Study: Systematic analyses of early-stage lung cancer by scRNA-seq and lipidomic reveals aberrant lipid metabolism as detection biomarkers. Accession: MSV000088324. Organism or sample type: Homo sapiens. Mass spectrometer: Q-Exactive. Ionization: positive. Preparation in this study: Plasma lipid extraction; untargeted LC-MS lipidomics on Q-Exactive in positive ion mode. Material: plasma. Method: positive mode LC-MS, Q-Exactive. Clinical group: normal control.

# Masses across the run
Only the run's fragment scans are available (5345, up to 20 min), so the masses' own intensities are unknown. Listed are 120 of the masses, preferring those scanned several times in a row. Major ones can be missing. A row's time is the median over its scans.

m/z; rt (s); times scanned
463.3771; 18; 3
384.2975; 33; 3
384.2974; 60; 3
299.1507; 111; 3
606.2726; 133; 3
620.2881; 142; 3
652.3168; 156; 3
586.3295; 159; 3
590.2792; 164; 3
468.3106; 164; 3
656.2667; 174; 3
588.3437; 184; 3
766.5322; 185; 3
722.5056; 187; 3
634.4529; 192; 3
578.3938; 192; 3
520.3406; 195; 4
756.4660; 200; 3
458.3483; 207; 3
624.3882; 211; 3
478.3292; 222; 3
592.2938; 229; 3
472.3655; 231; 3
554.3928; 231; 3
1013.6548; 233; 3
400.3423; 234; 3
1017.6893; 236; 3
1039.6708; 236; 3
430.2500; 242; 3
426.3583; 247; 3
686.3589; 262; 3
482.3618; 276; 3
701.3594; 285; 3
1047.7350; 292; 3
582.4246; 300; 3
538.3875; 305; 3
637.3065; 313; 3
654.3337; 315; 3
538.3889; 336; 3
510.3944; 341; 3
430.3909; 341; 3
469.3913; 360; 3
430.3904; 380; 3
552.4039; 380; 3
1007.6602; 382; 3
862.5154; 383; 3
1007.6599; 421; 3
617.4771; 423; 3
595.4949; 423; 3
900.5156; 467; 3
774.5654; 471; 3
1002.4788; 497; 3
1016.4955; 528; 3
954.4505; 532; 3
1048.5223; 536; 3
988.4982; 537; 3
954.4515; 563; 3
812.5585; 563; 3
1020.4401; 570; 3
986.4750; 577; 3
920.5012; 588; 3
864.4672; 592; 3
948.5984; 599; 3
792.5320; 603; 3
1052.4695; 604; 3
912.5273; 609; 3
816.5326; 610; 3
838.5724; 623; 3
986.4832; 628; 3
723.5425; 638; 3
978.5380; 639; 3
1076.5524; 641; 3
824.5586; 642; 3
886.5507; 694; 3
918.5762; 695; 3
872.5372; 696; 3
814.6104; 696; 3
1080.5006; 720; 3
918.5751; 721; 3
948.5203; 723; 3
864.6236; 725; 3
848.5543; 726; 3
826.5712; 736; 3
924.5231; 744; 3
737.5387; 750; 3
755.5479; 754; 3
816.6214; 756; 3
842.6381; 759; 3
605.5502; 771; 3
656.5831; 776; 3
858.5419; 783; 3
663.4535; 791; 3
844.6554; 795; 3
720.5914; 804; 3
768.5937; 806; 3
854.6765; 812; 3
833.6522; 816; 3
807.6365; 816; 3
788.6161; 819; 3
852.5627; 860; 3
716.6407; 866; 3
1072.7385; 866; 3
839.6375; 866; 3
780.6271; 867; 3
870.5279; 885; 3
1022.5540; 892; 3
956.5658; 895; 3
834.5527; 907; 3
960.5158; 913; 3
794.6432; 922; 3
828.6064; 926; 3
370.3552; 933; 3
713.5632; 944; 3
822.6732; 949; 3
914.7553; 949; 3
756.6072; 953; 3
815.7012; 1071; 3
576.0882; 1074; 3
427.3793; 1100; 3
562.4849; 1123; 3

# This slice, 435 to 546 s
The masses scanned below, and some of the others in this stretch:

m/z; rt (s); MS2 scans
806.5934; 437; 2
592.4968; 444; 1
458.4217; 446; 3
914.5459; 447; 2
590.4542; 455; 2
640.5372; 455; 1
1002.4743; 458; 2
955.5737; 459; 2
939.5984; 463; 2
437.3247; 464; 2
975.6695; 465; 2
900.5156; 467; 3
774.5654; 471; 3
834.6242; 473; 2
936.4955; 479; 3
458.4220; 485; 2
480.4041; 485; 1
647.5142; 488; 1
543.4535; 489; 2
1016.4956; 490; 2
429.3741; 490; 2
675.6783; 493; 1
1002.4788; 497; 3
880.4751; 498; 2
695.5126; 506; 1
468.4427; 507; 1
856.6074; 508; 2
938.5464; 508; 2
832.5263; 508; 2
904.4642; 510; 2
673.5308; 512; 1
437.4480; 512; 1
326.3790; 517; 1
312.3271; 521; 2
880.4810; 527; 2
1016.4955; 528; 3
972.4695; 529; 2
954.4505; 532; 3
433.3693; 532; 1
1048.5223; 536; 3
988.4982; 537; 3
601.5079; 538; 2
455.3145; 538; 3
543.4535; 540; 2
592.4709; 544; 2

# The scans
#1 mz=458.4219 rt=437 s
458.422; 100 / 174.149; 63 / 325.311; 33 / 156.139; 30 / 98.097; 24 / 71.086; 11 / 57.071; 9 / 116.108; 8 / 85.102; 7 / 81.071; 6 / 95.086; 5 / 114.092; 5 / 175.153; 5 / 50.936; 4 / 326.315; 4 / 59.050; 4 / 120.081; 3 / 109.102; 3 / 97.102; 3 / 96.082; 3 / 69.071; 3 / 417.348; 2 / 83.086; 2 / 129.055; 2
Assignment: The ion is C27H56NO4+. Confidence 0.97.
Fragment ions: m/z 57.071 C4H9+; m/z 59.050 C3H7O+; m/z 69.071 C5H9+; m/z 71.086 C5H11+; m/z 81.071 C6H9+; m/z 85.102 C6H13+; m/z 95.086 C7H11+; m/z 96.082 C6H10N+; m/z 97.102 C7H13+; m/z 98.097 C6H12N+; m/z 109.102 C8H13+; m/z 114.092 C6H12NO+; m/z 116.108 C6H14NO+; m/z 120.081 C8H10N+; m/z 156.139 C9H18NO+; m/z 174.149 C9H20NO2+; m/z 325.311 C21H41O2+ loss of C6H15NO2; m/z 458.422 precursor

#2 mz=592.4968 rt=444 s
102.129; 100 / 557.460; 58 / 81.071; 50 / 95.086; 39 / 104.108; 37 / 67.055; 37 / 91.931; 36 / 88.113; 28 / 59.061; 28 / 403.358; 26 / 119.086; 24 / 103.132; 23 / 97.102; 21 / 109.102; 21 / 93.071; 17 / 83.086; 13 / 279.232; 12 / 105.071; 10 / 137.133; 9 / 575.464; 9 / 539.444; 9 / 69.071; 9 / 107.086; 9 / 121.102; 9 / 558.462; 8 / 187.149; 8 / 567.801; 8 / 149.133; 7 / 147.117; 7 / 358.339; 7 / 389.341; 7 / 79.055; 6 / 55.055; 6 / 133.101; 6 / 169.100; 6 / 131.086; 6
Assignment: Losses from the precursor: H2O + NH3 to 557.460. Small ions: 149.133 C11H17+, 147.117 C11H15+, 137.133 C10H17+, 131.086 C10H11+, 121.102 C9H13+, 119.086 C9H11+, 109.102 C8H13+, 107.086 C8H11+, 105.071 C8H9+, 104.108 C5H14NO+, 102.129 C6H16N+, 97.102 C7H13+, 95.086 C7H11+, 93.071 C7H9+, 88.113 C5H14N+, 83.086 C6H11+, 81.071 C6H9+, 79.055 C6H7+, 69.071 C5H9+, 67.055 C5H7+, 59.061 C2H7N2+, 55.055 C4H7+. Formula candidates: C36H66NO5+, score 0.32.

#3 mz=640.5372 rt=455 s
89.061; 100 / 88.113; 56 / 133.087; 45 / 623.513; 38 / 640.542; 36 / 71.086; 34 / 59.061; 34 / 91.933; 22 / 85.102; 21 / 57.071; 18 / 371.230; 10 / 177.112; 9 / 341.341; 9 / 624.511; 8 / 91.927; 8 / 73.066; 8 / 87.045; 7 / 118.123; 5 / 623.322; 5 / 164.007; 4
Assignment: The ion is C34H74NO9+. Confidence 0.99.
Fragment ions: m/z 57.071 C4H9+; m/z 71.086 C5H11+; m/z 73.066 C4H9O+; m/z 85.102 C6H13+; m/z 87.045 C4H7O2+; m/z 341.341 C22H45O2+; m/z 371.230 C16H35O9+; m/z 623.513 C34H71O9+ loss of NH3; m/z 624.511 C33H70NO9+ loss of CH4; m/z 640.542 precursor

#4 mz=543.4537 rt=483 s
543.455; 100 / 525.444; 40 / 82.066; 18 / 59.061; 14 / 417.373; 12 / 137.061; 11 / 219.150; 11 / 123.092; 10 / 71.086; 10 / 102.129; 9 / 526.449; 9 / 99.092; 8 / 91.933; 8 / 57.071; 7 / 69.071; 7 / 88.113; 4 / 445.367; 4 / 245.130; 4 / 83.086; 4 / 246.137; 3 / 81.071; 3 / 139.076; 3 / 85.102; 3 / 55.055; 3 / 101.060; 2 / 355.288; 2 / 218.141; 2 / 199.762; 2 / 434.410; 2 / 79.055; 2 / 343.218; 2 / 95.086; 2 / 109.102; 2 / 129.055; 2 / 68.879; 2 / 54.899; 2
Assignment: Precursor ion composition C34H59N2O3+; no structure assigned.
Fragment ions: m/z 55.055 C4H7+; m/z 57.071 C4H9+; m/z 59.061 C2H7N2+; m/z 69.071 C5H9+; m/z 71.086 C5H11+; m/z 79.055 C6H7+; m/z 81.071 C6H9+; m/z 82.066 C5H8N+; m/z 83.086 C6H11+; m/z 85.102 C6H13+; m/z 88.113 C5H14N+; m/z 95.086 C7H11+; m/z 99.092 C5H11N2+; m/z 101.060 C5H9O2+; m/z 102.129 C6H16N+; m/z 109.102 C8H13+; m/z 123.092 C7H11N2+; m/z 129.055 C6H9O3+; m/z 137.061 C8H9O2+; m/z 139.076 C8H11O2+; m/z 219.150 C13H19N2O+; m/z 245.130 C14H17N2O2+; m/z 417.373 C28H49O2+ loss of C6H10N2O; m/z 525.444 C34H57N2O2+ loss of H2O; m/z 543.455 precursor

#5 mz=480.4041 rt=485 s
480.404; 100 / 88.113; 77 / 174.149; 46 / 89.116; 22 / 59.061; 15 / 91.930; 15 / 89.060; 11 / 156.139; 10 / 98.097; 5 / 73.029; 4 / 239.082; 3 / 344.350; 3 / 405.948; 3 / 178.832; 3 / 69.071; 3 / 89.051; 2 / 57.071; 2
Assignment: The ion is C27H55NNaO4+. This ion alone may not settle the call. Confidence 0.96.
Fragment ions: m/z 73.029 C3H5O2+; m/z 88.113 C5H14N+; m/z 98.097 C6H12N+; m/z 156.139 C9H18NO+; m/z 174.149 C9H20NO2+; m/z 480.404 precursor

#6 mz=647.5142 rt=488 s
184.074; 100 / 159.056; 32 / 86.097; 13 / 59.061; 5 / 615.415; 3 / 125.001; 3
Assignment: SM 30:1;O2, C35H71N2O6P, [M+H]+; sphingomyelin by its class-specific fragments.
Fragment ions: m/z 59.061 C2H7N2+; m/z 86.097 C5H12N+; m/z 159.056 C9H7N2O+

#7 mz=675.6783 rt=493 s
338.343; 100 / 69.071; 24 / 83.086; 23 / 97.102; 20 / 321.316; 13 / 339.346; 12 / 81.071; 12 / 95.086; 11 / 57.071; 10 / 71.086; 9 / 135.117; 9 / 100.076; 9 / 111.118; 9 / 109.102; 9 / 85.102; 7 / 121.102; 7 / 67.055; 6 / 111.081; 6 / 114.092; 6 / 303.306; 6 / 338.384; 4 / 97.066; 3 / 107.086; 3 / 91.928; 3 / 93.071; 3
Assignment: The ion is C44H87N2O2+. Confidence 0.99.
Fragment ions: m/z 57.071 C4H9+; m/z 67.055 C5H7+; m/z 69.071 C5H9+; m/z 71.086 C5H11+; m/z 81.071 C6H9+; m/z 83.086 C6H11+; m/z 85.102 C6H13+; m/z 95.086 C7H11+; m/z 97.102 C7H13+; m/z 100.076 C5H10NO+; m/z 109.102 C8H13+; m/z 111.081 C7H11O+; m/z 111.118 C8H15+; m/z 114.092 C6H12NO+; m/z 121.102 C9H13+; m/z 135.117 C10H15+; m/z 303.306 C22H39+; m/z 321.316 C22H41O+; m/z 338.343 C22H44NO+

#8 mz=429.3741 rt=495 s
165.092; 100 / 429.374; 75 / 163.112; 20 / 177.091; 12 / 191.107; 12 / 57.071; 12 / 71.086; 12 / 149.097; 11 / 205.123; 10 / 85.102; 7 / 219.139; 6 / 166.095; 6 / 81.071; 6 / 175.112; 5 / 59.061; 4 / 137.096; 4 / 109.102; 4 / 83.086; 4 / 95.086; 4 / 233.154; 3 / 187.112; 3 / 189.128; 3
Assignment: The ion is C29H49O2+. Confidence 0.99. Likely class: Prenol lipids.
Fragment ions: m/z 57.071 C4H9+; m/z 71.086 C5H11+; m/z 81.071 C6H9+; m/z 85.102 C6H13+; m/z 109.102 C8H13+; m/z 137.096 C9H13O+; m/z 149.097 C10H13O+; m/z 163.112 C11H15O+; m/z 165.092 C10H13O2+; m/z 175.112 C12H15O+; m/z 177.091 C11H13O2+; m/z 191.107 C12H15O2+; m/z 205.123 C13H17O2+; m/z 219.139 C14H19O2+; m/z 429.374 precursor
Chance of each structure: 0.12 Cc1c(C)c2c(c(C)c1O)C=CC(C)(CCCC(C)CCCC(C)CCCC(C)C)O2 as [M+H]+; 0.09 Tocopherylquinone, CC1=C(C)C(=O)C(CCC(C)(O)CCCC(C)CCCC(C)CCCC(C)C)=C(C)C1=O as [M+H-H2O]+; 0.04 Cc1c(C)c2c(c(C)c1O)CCC(C)(CCCC(C)CCCC(C)CCCC(C)(C)O)O2 as [M+H-H2O]+; 0.03 13-hydroxy-alpha-tocopherol, Cc1c(C)c2c(c(C)c1O)CCC(C)(CCCC(C)CCCC(C)CCCC(C)CO)O2 as [M+H-H2O]+; 0.72 other

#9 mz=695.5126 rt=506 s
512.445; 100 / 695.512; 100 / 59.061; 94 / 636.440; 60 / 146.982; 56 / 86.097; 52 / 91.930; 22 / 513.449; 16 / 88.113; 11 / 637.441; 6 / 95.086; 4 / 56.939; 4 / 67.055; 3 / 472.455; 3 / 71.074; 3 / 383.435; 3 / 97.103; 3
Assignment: Ion C37H73N2NaO6P+, likely [M+Na]+ of C37H73N2O6P; structure open. Confidence 0.97.
Fragment ions: m/z 59.061 C2H7N2+; m/z 86.097 C5H12N+; m/z 88.113 C5H14N+; m/z 95.086 C7H11+; m/z 146.982 C2H5NaO4P+; m/z 512.445 C32H59NNaO2+ loss of C5H14NO4P; m/z 636.440 C34H64NNaO6P+ loss of C3H9N; m/z 695.512 precursor

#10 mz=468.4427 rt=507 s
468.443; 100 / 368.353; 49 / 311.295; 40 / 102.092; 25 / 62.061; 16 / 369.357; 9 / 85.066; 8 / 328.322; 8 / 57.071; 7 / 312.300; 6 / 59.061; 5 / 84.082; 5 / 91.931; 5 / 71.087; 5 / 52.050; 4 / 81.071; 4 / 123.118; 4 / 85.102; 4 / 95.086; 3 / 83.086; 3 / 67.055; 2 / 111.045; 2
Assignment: Ion C29H58NO3+, likely [M+H]+ of C29H57NO3; structure open. Confidence 0.94.
Fragment ions: m/z 57.071 C4H9+; m/z 62.061 C2H8NO+; m/z 67.055 C5H7+; m/z 71.087 C5H11+; m/z 81.071 C6H9+; m/z 83.086 C6H11+; m/z 84.082 C5H10N+; m/z 85.066 C5H9O+; m/z 85.102 C6H13+; m/z 95.086 C7H11+; m/z 102.092 C5H12NO+; m/z 123.118 C9H15+; m/z 311.295 C20H39O2+ loss of C9H19NO; m/z 328.322 C20H42NO2+ loss of C9H16O; m/z 368.353 C23H46NO2+ loss of C6H12O; m/z 468.443 precursor
Chance of each structure for C29H57NO3 [M+H]+: 0.49 CCCCCCCCCCCCCCCCCC(=O)OCCN1C(C)(C)CC(O)CC1(C)C; 0.51 other

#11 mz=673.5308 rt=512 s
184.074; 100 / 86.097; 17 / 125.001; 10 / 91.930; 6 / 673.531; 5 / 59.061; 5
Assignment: Lipid: SM 32:2;O2 (C37H73N2O6P, [M+H]+). Only the total of carbons and double bonds is known.
Fragment ions: m/z 59.061 C2H7N2+; m/z 86.097 C5H12N+; m/z 125.001 C2H6O4P+; m/z 673.531 precursor

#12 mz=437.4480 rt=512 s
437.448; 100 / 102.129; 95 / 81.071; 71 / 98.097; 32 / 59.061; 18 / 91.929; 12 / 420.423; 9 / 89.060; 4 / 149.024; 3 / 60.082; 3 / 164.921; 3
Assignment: Ion C28H57N2O+, likely [M+H]+ of C28H56N2O; structure open. Confidence 0.93.
Fragment ions: m/z 59.061 C2H7N2+; m/z 81.071 C6H9+; m/z 98.097 C6H12N+; m/z 102.129 C6H16N+; m/z 420.423 C28H54NO+ loss of NH3; m/z 437.448 precursor

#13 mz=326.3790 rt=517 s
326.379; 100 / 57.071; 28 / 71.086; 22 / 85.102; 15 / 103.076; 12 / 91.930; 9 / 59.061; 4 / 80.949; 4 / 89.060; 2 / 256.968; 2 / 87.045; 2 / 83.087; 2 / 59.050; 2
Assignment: The ion is C22H48N+. Confidence 0.95.
Fragment ions: m/z 57.071 C4H9+; m/z 71.086 C5H11+; m/z 83.087 C6H11+; m/z 85.102 C6H13+; m/z 326.379 precursor

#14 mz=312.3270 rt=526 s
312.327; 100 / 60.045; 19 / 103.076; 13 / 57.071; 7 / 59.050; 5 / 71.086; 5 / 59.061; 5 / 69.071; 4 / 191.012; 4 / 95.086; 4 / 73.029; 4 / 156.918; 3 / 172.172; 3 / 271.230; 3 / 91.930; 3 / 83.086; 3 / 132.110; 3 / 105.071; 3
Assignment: Ion C20H42NO+, likely [M+H]+ of C20H41NO; structure open. Confidence 0.94.
Fragment ions: m/z 57.071 C4H9+; m/z 59.050 C3H7O+; m/z 60.045 C2H6NO+; m/z 69.071 C5H9+; m/z 71.086 C5H11+; m/z 83.086 C6H11+; m/z 95.086 C7H11+; m/z 172.172 C10H22NO+ loss of C10H20; m/z 312.327 precursor
Chance of each structure for C20H41NO [M+H]+: 0.32 N-octadecylacetamide, CCCCCCCCCCCCCCCCCCNC(C)=O; 0.68 other

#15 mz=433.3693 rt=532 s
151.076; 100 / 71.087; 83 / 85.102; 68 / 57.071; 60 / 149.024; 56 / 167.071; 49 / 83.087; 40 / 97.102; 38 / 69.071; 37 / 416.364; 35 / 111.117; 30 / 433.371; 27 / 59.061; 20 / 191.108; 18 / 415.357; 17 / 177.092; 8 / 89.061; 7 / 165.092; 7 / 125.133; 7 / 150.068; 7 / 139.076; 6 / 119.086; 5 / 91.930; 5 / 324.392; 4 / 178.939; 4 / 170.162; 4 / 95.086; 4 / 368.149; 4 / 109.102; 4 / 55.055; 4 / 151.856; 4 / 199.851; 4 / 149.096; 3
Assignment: The ion is C28H49O3+. Confidence 0.99. Likely class: Prenol lipids.
Fragment ions: m/z 57.071 C4H9+; m/z 69.071 C5H9+; m/z 71.087 C5H11+; m/z 83.087 C6H11+; m/z 85.102 C6H13+; m/z 95.086 C7H11+; m/z 97.102 C7H13+; m/z 111.117 C8H15+; m/z 119.086 C9H11+; m/z 125.133 C9H17+; m/z 139.076 C8H11O2+; m/z 151.076 C9H11O2+; m/z 165.092 C10H13O2+; m/z 167.071 C9H11O3+; m/z 177.092 C11H13O2+; m/z 191.108 C12H15O2+; m/z 415.357 C28H47O2+ loss of H2O; m/z 433.371 precursor

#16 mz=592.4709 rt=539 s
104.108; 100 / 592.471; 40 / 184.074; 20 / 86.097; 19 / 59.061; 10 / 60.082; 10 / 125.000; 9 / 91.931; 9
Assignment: Lipid LPC O-24:1 (C32H66NO6P, [M+H]+); chains and positions are not fixed. Confidence 0.94.
Fragment ions: m/z 60.082 C3H10N+; m/z 86.097 C5H12N+; m/z 104.108 C5H14NO+; m/z 125.000 C2H6O4P+; m/z 592.471 precursor

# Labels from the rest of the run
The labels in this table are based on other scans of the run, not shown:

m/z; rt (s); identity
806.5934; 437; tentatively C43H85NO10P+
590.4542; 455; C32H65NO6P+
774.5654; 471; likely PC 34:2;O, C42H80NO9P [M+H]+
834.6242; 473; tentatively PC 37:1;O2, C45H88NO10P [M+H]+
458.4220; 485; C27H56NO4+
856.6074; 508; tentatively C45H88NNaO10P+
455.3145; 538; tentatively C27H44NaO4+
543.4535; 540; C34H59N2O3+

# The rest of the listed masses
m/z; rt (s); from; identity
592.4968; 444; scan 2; no label
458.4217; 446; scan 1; C27H56NO4+
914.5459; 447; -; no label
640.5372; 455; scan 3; C34H74NO9+
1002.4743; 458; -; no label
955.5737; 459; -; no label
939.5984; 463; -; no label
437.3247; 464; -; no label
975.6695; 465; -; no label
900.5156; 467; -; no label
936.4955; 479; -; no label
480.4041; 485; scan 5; probably C27H55NNaO4+
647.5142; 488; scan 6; SM 30:1;O2, C35H71N2O6P [M+H]+
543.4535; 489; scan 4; C34H59N2O3+
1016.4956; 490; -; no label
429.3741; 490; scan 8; C29H49O2+
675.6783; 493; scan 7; C44H87N2O2+
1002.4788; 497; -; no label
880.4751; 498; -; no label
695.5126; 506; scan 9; probably C37H73N2O6P [M+Na]+
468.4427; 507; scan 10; probably C29H57NO3 [M+H]+
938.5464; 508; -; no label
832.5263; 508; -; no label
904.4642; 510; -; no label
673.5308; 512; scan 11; SM 32:2;O2, C37H73N2O6P [M+H]+
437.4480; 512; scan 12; probably C28H56N2O [M+H]+
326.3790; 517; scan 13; C22H48N+
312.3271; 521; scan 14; probably C20H41NO [M+H]+
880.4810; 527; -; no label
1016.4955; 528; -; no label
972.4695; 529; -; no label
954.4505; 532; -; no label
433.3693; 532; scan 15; C28H49O3+
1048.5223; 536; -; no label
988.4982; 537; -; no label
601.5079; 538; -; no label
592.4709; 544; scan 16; LPC O-24:1, C32H66NO6P [M+H]+